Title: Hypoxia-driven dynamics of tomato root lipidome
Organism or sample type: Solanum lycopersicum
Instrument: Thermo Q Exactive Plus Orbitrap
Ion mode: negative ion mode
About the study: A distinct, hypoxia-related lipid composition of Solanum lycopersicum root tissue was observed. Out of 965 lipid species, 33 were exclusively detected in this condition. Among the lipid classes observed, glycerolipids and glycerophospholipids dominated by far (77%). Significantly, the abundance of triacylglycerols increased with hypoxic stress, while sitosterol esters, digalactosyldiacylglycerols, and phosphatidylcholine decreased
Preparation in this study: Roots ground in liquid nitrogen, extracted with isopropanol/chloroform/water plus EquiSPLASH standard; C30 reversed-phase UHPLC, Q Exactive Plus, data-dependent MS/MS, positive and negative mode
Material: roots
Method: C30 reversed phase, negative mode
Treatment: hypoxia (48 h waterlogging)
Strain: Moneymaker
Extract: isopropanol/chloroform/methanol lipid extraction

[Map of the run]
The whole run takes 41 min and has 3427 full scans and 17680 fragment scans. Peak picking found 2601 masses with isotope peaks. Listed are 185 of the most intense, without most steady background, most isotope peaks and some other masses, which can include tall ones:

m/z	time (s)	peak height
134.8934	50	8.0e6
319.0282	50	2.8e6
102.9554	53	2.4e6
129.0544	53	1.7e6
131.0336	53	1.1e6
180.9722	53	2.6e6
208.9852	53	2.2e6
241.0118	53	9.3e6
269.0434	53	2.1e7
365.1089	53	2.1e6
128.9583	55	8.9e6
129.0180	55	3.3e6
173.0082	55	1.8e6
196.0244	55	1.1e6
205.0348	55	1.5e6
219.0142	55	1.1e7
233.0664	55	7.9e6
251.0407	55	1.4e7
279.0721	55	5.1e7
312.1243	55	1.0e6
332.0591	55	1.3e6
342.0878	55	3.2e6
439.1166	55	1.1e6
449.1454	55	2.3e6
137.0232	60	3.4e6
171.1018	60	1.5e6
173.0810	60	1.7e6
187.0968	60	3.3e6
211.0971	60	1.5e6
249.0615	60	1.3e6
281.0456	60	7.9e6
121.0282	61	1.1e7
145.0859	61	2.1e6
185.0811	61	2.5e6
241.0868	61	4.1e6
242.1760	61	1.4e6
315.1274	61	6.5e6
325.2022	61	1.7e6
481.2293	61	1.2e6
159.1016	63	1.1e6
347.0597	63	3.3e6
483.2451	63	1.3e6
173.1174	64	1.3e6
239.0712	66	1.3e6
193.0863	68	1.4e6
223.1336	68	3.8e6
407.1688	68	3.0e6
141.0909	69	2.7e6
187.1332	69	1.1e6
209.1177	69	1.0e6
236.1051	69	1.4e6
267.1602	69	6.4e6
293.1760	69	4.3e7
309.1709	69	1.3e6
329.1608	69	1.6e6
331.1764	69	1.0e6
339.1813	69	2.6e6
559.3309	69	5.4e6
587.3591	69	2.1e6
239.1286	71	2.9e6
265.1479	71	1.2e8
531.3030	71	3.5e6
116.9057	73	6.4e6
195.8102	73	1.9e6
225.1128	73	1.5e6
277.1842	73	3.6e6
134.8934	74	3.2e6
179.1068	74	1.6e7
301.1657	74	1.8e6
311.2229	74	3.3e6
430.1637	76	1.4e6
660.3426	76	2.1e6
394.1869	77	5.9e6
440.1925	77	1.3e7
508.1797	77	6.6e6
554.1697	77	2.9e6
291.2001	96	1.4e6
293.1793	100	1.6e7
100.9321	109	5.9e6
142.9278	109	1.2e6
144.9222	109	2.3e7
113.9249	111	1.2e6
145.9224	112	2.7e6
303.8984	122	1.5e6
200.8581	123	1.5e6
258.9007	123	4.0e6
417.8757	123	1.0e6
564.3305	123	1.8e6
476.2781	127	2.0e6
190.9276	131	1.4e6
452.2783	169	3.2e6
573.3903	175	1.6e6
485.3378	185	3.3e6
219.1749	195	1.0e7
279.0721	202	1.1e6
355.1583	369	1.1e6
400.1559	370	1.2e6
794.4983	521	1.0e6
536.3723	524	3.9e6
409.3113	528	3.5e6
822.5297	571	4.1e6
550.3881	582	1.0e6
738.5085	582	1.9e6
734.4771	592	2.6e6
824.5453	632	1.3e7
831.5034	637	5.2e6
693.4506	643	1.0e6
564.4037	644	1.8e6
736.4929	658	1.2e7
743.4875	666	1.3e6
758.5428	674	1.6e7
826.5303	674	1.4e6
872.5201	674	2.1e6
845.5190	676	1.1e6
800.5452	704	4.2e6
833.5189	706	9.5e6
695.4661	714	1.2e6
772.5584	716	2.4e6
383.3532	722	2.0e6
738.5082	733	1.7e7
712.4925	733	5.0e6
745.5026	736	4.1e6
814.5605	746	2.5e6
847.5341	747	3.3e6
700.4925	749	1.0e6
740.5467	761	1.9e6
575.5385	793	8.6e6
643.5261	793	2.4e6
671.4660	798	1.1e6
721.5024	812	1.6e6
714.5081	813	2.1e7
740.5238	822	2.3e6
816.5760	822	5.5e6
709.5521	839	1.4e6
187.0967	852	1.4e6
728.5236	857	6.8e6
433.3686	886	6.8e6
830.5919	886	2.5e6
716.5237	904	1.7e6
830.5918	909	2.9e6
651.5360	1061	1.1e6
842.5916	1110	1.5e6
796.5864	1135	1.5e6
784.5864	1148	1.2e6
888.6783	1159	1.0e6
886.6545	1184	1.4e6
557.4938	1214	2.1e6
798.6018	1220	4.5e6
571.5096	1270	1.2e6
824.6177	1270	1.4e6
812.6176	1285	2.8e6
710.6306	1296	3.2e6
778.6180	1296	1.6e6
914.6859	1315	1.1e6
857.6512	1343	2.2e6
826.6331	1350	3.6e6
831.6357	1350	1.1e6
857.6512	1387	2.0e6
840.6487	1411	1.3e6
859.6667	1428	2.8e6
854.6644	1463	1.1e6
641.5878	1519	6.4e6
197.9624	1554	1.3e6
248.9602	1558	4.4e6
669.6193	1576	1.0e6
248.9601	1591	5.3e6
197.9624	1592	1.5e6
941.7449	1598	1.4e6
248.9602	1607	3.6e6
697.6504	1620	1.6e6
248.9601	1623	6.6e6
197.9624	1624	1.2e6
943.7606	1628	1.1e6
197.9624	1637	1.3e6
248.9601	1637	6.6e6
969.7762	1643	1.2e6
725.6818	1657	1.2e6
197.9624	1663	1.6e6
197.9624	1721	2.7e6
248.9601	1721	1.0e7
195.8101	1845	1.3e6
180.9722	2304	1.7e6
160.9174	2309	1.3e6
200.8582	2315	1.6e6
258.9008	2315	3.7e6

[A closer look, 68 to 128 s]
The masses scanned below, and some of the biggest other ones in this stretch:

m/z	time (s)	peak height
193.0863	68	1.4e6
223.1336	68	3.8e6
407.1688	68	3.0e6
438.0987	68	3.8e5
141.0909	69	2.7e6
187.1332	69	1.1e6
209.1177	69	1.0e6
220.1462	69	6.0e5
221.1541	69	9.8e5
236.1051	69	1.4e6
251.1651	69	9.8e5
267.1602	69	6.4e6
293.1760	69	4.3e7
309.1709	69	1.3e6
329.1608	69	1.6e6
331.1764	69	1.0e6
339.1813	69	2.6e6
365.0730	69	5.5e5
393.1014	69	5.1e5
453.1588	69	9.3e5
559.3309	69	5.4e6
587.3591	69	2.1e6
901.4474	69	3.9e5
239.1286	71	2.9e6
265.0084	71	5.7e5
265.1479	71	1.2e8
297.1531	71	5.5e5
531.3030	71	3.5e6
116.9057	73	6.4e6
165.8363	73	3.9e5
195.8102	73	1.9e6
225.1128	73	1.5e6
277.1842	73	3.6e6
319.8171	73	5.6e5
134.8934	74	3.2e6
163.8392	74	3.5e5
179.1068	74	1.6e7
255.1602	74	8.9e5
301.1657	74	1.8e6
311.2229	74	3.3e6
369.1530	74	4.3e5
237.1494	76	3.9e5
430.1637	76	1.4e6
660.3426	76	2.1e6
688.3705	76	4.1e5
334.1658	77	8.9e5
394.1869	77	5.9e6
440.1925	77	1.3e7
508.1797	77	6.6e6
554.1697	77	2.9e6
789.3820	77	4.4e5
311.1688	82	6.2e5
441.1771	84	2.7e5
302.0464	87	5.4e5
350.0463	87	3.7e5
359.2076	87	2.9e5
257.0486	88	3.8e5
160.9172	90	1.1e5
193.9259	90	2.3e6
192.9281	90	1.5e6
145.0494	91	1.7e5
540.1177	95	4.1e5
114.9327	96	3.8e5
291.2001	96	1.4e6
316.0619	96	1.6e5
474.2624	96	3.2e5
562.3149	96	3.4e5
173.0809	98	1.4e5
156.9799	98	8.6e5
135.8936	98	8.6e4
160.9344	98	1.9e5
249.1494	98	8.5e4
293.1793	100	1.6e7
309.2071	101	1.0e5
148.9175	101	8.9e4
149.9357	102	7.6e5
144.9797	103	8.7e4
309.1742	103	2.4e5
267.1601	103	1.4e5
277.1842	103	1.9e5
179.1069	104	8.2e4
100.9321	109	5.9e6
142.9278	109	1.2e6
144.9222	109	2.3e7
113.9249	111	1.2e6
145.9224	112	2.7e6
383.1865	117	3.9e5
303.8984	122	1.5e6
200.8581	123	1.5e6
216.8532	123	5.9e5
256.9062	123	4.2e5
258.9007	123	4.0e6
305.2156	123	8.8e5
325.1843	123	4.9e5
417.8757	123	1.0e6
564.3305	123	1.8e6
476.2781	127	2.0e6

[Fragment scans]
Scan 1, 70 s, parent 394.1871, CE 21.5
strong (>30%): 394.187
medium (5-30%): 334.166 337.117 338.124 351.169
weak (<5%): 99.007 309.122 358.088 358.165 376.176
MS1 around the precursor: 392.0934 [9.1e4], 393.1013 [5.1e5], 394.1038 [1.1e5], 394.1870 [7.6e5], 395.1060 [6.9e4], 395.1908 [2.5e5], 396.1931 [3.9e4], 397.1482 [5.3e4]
Composition C20H28NO7-; not identified further. Another ion of the same compound would help confirm this.
Peak assignments:
  334.166 C18H24NO5- loss of C2H4O2
  337.117 C16H19NO7-•
  338.124 C16H20NO7- loss of C4H8
  351.169 C18H25NO6-•
  358.165 C20H24NO5- loss of 2 H2O
  376.176 C20H26NO6- loss of H2O
  394.187 C20H28NO7- (precursor)

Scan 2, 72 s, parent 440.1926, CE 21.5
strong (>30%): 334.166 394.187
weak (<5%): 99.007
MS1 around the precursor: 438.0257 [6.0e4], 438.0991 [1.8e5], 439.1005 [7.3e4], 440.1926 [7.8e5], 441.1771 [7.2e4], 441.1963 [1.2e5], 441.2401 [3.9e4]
Comes out with scan 1, and together they fit one molecule, C20H29NO7, as [M-H]- there and [M+HCOO]- here. The ion is then C21H30NO9-.
Peak assignments:
  334.166 C18H24NO5-
  394.187 C20H28NO7- loss of CH2O2

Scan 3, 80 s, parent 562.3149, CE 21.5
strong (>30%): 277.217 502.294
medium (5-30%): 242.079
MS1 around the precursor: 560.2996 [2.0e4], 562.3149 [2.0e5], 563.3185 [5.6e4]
Level 3: LPC 18:3 | C26H48NO7P | [M+HCOO]-.
Peak assignments:
  277.217 C18H29O2-
  502.294 C25H45NO7P- loss of C2H4O2

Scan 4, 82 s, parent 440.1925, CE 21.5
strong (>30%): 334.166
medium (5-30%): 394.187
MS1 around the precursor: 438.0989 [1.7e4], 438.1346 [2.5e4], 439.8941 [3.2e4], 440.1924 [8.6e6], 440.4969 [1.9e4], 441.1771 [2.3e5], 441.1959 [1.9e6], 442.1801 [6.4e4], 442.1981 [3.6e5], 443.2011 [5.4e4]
This mass peaks at the same time as that of scan 1, and together they fit one molecule, C20H29NO7, as [M-H]- there and [M+HCOO]- here. That would make the ion C21H30NO9-.
Peak assignments:
  334.166 C18H24NO5-
  394.187 C20H28NO7- loss of CH2O2

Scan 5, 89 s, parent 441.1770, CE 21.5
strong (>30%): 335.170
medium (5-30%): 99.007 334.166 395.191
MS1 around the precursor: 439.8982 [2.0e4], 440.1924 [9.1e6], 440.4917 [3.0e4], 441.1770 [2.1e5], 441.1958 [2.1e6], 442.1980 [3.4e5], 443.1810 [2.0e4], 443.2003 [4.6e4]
Best ion formula, uncertain: C21H29O10-. A better scan would help confirm this. The spectrum may be mixed.

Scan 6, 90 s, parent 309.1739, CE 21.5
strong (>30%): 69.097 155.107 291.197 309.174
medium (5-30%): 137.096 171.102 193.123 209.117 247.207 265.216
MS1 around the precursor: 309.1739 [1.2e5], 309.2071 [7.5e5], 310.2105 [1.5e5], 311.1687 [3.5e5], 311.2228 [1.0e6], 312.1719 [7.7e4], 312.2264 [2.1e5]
Best ion formula, uncertain: C14H29O5S-. This spectrum alone may not be enough to confirm it. The spectrum may be mixed.

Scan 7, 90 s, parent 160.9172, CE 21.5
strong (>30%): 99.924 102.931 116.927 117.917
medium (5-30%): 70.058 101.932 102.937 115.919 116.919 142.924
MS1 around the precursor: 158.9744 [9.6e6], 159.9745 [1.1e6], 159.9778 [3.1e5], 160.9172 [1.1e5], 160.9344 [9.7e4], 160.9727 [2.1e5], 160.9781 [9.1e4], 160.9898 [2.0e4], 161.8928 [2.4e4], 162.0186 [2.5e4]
Reads as inorganic or metal-containing ion. The spectrum may be mixed.

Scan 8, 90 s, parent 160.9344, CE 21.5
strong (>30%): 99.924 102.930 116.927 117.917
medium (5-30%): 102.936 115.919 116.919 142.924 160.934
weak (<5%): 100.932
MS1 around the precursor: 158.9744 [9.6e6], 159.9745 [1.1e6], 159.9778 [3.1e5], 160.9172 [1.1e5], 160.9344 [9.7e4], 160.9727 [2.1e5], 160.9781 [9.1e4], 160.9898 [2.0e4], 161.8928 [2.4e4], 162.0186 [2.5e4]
Reads as inorganic or metal-containing ion. The spectrum may be mixed.

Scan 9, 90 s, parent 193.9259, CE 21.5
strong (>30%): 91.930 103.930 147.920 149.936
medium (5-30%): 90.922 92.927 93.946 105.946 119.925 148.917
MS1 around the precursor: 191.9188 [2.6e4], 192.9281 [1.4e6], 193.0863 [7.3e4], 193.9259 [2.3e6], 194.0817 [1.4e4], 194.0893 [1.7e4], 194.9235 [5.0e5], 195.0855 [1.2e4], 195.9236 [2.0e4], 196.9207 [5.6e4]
Reads as inorganic or metal-containing ion.

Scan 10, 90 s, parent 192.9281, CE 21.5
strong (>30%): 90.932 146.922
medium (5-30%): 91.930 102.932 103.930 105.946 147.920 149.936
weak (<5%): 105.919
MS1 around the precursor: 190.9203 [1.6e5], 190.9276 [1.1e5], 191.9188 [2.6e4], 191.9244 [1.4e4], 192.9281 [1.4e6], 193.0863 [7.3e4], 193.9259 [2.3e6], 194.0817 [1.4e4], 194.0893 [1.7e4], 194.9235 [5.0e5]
Reads as inorganic or metal-containing ion.

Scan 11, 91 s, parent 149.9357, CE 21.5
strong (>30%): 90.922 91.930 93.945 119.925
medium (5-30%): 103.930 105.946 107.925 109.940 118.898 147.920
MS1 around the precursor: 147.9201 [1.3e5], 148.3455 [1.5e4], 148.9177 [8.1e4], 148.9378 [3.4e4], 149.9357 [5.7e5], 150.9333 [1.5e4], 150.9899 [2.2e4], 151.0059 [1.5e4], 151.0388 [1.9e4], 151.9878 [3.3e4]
Reads as inorganic or metal-containing ion.

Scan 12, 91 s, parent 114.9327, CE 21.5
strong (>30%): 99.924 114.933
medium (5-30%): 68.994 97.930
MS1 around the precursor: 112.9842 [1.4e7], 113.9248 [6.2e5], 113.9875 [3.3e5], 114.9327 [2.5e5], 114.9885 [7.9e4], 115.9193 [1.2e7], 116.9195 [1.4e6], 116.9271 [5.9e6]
Reads as inorganic or metal-containing ion. A better scan would help confirm this.

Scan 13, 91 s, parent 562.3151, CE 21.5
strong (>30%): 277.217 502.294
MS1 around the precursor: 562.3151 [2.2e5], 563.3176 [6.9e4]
Level 3: LPC 18:3 | C26H48NO7P | [M+HCOO]-.
Peak assignments:
  277.217 C18H29O2-
  502.294 C25H45NO7P- loss of C2H4O2

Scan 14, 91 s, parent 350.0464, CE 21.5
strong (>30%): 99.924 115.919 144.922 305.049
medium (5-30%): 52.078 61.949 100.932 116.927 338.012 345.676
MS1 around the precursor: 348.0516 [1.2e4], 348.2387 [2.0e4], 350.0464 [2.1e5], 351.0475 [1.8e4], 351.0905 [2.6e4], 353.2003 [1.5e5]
Reads as inorganic or metal-containing ion.

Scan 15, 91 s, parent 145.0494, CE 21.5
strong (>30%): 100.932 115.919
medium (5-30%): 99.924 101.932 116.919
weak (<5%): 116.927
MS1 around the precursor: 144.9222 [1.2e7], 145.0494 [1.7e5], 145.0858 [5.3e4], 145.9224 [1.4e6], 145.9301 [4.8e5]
Reads as inorganic or metal-containing ion. The spectrum may be mixed.

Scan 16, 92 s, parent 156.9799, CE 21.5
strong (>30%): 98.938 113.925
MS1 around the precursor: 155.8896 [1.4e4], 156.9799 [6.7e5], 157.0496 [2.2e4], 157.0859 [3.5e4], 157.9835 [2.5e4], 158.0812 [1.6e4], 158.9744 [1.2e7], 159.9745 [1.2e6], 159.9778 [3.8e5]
Reads as inorganic or metal-containing ion.

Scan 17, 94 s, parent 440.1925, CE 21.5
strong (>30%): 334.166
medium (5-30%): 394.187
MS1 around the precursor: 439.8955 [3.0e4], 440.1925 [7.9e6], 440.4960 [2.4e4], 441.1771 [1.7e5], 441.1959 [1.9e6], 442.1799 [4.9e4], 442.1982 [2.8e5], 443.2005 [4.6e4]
This mass peaks at the same time as that of scan 1, and the two masses fit one molecule, C20H29NO7, as [M-H]- there and [M+HCOO]- here. That would make the ion C21H30NO9-.
Peak assignments:
  334.166 C18H24NO5-
  394.187 C20H28NO7- loss of CH2O2

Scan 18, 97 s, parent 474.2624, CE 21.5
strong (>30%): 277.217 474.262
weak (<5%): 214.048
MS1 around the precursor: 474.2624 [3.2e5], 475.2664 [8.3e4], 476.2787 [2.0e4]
Lipid: LPE 18:3 (C23H42NO7P, [M-H]-).
Peak assignments:
  214.048 C5H13NO6P-
  277.217 C18H29O2-
  474.262 C23H41NO7P- (precursor)

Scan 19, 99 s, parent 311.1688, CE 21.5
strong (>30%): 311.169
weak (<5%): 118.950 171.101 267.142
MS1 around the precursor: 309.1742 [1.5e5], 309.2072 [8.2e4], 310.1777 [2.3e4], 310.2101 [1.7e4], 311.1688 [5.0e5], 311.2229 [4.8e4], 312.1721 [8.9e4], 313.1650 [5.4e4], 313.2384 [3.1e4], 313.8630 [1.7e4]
Best ion formula, uncertain: C17H27O3S-. A better scan would help confirm this.
Peak assignments:
  267.142 C15H23O2S- loss of C2H4O
  311.169 C17H27O3S- (precursor)

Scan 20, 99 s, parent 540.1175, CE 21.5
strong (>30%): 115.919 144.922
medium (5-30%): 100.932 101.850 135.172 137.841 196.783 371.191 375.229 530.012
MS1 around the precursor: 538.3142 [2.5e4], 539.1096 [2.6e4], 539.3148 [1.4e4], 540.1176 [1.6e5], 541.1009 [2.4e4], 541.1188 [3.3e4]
Reads as inorganic or metal-containing ion. A better scan would help confirm this.

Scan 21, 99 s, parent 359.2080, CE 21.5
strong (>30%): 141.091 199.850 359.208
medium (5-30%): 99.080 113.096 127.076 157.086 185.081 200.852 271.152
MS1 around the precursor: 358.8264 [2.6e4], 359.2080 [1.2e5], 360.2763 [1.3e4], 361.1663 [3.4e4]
Best ion formula, uncertain: C18H31O7-. A better scan would help confirm this.

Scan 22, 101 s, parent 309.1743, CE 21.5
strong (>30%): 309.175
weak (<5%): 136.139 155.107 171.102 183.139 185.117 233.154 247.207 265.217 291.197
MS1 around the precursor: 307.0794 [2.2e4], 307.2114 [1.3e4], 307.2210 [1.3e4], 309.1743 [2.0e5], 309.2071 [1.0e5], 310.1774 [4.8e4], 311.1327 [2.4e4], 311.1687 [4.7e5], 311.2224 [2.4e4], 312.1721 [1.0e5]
Best ion formula, uncertain: C14H29O5S-. This spectrum alone may not be enough to confirm it.

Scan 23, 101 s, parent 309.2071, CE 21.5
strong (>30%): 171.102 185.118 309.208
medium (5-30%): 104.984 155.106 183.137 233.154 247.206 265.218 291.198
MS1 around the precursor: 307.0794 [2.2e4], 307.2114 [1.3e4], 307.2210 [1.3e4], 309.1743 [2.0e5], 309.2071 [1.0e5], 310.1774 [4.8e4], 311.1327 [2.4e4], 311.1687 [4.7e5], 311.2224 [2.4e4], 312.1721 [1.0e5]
Ion C18H29O4-, likely [M-H]- of C18H30O4; structure open. The spectrum may be mixed.

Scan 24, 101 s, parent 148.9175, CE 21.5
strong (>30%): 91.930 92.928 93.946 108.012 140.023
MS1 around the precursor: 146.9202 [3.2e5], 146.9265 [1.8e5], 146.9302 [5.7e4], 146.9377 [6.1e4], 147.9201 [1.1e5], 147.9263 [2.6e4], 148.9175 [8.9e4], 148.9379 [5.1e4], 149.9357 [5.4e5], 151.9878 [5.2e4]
Reads as inorganic or metal-containing ion.

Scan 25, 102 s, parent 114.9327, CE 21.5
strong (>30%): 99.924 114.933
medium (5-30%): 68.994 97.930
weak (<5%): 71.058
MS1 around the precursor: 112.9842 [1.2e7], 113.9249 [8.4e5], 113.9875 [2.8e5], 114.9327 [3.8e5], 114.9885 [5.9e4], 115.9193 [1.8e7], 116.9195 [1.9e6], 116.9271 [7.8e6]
Reads as inorganic or metal-containing ion. A better scan would help confirm this.

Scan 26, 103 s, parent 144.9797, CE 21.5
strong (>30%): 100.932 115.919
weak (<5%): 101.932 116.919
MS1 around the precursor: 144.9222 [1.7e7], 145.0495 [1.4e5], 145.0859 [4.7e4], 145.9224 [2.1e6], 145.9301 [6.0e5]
Reads as inorganic or metal-containing ion. The spectrum may be mixed.

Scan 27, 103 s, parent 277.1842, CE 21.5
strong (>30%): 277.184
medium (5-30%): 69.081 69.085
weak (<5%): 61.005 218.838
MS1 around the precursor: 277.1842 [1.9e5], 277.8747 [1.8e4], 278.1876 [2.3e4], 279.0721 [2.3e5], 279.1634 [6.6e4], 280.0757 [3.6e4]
Composition C14H29O3S-; not identified further. A better scan would help confirm this.

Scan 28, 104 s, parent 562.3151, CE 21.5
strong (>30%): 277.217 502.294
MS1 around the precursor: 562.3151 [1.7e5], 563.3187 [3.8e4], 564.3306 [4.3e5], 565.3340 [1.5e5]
Level 3: LPC 18:3 | C26H48NO7P | [M+HCOO]-.
Peak assignments:
  277.217 C18H29O2-
  502.294 C25H45NO7P- loss of C2H4O2

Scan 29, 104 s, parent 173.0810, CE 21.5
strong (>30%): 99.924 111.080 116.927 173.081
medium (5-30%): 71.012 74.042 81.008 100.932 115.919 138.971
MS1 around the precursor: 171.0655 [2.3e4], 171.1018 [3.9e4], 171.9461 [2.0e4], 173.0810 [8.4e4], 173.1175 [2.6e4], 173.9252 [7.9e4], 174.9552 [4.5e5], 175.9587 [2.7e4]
Reads as inorganic or metal-containing ion.

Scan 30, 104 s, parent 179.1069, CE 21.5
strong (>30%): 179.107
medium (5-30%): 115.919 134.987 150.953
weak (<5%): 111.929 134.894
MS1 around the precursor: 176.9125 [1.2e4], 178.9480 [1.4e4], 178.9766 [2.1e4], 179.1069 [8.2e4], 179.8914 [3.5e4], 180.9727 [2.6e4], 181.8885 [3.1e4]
Reads as inorganic or metal-containing ion.

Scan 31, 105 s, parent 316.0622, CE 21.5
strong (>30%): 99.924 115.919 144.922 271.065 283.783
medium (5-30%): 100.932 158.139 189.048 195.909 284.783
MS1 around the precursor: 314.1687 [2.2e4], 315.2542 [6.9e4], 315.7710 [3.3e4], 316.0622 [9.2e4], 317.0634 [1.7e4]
Reads as inorganic or metal-containing ion.

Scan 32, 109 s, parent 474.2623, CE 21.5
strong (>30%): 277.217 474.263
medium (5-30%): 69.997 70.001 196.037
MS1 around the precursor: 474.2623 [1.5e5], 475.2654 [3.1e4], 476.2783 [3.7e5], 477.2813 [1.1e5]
Fragments are those of a lysophosphatidylethanolamine. Mass fits LPE 18:3, C23H42NO7P, as [M-H]-.
Peak assignments:
  196.037 C5H11NO5P-
  277.217 C18H29O2-
  474.263 C23H41NO7P- (precursor)

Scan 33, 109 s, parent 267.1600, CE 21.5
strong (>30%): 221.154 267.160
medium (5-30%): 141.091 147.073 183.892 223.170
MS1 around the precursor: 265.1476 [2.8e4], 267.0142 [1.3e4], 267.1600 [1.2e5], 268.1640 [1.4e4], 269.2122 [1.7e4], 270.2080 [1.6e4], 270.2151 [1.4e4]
Composition C15H23O4-; not identified further.
Peak assignments:
  141.091 C8H13O2-
  221.154 C14H21O2- loss of CH2O2
  223.170 C14H23O2- loss of CO2
  267.160 C15H23O4- (precursor)

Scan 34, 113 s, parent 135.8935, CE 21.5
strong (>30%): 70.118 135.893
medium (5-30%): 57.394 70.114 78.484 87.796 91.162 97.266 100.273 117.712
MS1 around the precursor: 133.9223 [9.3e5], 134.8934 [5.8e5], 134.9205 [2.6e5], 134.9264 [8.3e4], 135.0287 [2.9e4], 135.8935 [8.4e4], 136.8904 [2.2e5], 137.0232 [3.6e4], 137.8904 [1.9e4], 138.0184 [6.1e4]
Reads as inorganic or metal-containing ion. A better scan would help confirm this.

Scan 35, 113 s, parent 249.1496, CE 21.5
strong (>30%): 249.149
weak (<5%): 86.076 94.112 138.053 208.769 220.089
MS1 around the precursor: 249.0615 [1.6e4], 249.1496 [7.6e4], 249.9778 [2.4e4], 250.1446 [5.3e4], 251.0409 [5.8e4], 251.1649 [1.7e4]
Best ion formula, uncertain: C15H21O3-.

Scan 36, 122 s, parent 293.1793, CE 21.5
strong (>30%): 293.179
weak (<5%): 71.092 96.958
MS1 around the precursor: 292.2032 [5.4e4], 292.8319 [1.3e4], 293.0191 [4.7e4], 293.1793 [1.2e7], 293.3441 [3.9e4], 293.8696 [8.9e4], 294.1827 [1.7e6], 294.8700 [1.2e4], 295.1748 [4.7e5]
Composition C14H29O4S-; not identified further. A better scan would help confirm this.

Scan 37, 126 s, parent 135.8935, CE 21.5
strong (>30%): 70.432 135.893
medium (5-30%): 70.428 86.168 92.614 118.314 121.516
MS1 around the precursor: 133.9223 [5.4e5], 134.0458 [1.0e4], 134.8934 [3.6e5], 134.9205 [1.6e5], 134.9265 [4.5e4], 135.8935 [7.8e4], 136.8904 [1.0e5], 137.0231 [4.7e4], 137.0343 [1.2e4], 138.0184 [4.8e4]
Reads as inorganic or metal-containing ion. A better scan would help confirm this.

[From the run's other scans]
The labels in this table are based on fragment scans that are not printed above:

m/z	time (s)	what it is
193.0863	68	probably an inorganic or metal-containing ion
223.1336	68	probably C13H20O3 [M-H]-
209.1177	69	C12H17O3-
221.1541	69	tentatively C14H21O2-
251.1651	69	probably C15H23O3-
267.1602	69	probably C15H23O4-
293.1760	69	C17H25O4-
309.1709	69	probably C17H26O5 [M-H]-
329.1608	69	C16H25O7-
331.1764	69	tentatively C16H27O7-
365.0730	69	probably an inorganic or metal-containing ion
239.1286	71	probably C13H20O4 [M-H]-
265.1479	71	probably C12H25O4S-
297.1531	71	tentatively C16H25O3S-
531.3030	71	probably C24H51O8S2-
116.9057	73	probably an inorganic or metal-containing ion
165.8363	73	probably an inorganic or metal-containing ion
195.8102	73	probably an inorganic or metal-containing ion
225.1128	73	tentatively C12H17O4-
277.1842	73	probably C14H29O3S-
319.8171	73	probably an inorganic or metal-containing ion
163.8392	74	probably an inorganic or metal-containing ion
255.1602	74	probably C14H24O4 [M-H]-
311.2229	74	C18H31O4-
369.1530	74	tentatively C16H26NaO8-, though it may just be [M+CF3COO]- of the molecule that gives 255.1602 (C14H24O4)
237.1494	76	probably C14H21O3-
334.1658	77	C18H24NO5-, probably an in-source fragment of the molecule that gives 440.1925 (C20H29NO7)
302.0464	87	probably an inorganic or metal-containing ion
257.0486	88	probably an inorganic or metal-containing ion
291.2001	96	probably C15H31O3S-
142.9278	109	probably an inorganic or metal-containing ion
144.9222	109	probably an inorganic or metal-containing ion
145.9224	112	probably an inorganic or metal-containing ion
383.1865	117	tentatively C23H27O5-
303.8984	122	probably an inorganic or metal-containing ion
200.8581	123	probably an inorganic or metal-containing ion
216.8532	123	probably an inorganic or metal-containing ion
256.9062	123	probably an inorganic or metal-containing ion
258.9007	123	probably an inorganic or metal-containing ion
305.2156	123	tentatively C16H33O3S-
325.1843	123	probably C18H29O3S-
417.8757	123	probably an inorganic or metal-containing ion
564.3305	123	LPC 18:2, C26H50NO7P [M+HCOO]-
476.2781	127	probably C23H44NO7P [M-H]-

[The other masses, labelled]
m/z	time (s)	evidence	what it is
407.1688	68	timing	probably [M+CF3COO]- of the molecule that gives 293.1760 (C17H26O4)
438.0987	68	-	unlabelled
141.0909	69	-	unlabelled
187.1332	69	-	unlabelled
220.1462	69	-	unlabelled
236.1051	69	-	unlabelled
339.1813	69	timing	probably [M+HCOO]- of the molecule that gives 293.1760 (C17H26O4)
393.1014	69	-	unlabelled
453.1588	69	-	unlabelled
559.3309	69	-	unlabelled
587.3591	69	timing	probably [2M-H]- of the molecule that gives 293.1760 (C17H26O4)
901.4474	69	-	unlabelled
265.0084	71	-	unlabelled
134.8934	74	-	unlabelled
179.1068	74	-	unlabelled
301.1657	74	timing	probably [M+HCOO]- of the molecule that gives 255.1602 (C14H24O4)
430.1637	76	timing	probably [M+Cl]- of the molecule that gives 440.1925 (C20H29NO7)
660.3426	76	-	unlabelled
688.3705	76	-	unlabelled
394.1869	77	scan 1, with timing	probably [M-H]- of the molecule that gives 440.1925 (C20H29NO7)
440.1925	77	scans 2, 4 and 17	C21H30NO9-, which with 394.1869, 430.1637, 508.1797, 789.3820 and 334.1658 fits [M+HCOO]- of C20H29NO7
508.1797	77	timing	probably [M+HCOO+HCOONa]- of the molecule that gives 440.1925 (C20H29NO7)
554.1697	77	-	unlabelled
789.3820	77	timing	probably [2M-H]- of the molecule that gives 440.1925 (C20H29NO7)
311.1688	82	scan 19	tentatively C17H27O3S-
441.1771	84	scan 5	tentatively C21H29O10- (the spectrum may be mixed)
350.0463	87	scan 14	probably an inorganic or metal-containing ion
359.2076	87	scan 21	tentatively C18H31O7-
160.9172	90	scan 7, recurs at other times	probably an inorganic or metal-containing ion (perhaps background, or a peak's tail)
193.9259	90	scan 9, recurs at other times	probably an inorganic or metal-containing ion (perhaps background, or a peak's tail)
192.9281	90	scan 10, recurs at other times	probably an inorganic or metal-containing ion (perhaps background, or a peak's tail)
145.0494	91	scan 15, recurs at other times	probably an inorganic or metal-containing ion (perhaps background, or a peak's tail)
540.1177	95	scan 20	probably an inorganic or metal-containing ion
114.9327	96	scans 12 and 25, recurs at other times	probably an inorganic or metal-containing ion (perhaps background, or a peak's tail)
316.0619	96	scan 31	probably an inorganic or metal-containing ion
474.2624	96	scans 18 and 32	LPE 18:3, C23H42NO7P [M-H]-
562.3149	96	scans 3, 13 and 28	LPC 18:3, C26H48NO7P [M+HCOO]-
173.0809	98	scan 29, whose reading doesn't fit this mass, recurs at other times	unlabelled (perhaps background, or a peak's tail)
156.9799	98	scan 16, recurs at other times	probably an inorganic or metal-containing ion (perhaps background, or a peak's tail)
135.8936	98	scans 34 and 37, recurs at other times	probably an inorganic or metal-containing ion (perhaps background, or a peak's tail)
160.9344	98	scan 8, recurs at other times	probably an inorganic or metal-containing ion (perhaps background, or a peak's tail)
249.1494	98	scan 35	tentatively C15H21O3-
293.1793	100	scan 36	probably C14H29O4S-
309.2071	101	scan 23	probably C18H30O4 [M-H]- (the spectrum may be mixed)
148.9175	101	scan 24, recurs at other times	probably an inorganic or metal-containing ion (perhaps background, or a peak's tail)
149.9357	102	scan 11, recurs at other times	probably an inorganic or metal-containing ion (perhaps background, or a peak's tail)
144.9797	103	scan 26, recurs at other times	probably an inorganic or metal-containing ion (perhaps background, or a peak's tail)
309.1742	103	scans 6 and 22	tentatively C14H29O5S- (the spectrum may be mixed)
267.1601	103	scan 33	C15H23O4-
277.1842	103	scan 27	probably C14H29O3S-
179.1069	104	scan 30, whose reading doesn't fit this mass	unlabelled
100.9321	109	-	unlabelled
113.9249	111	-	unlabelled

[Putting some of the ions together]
- At 69 s, 4 masses probably come from one molecule, C17H26O4: 293.1760 [M-H]-, 339.1813 [M+HCOO]-, 407.1688 [M+CF3COO]- and 587.3591 [2M-H]-.
- At 74 s, 2 masses probably come from one molecule, C14H24O4: 255.1602 [M-H]- and 301.1657 [M+HCOO]-.
- At 77 s, 6 masses probably come from one molecule, C20H29NO7: 440.1925 [M+HCOO]-, 394.1869 [M-H]-, 430.1637 [M+Cl]-, 508.1797 [M+HCOO+HCOONa]-, 789.3820 [2M-H]- and 334.1658 fragment.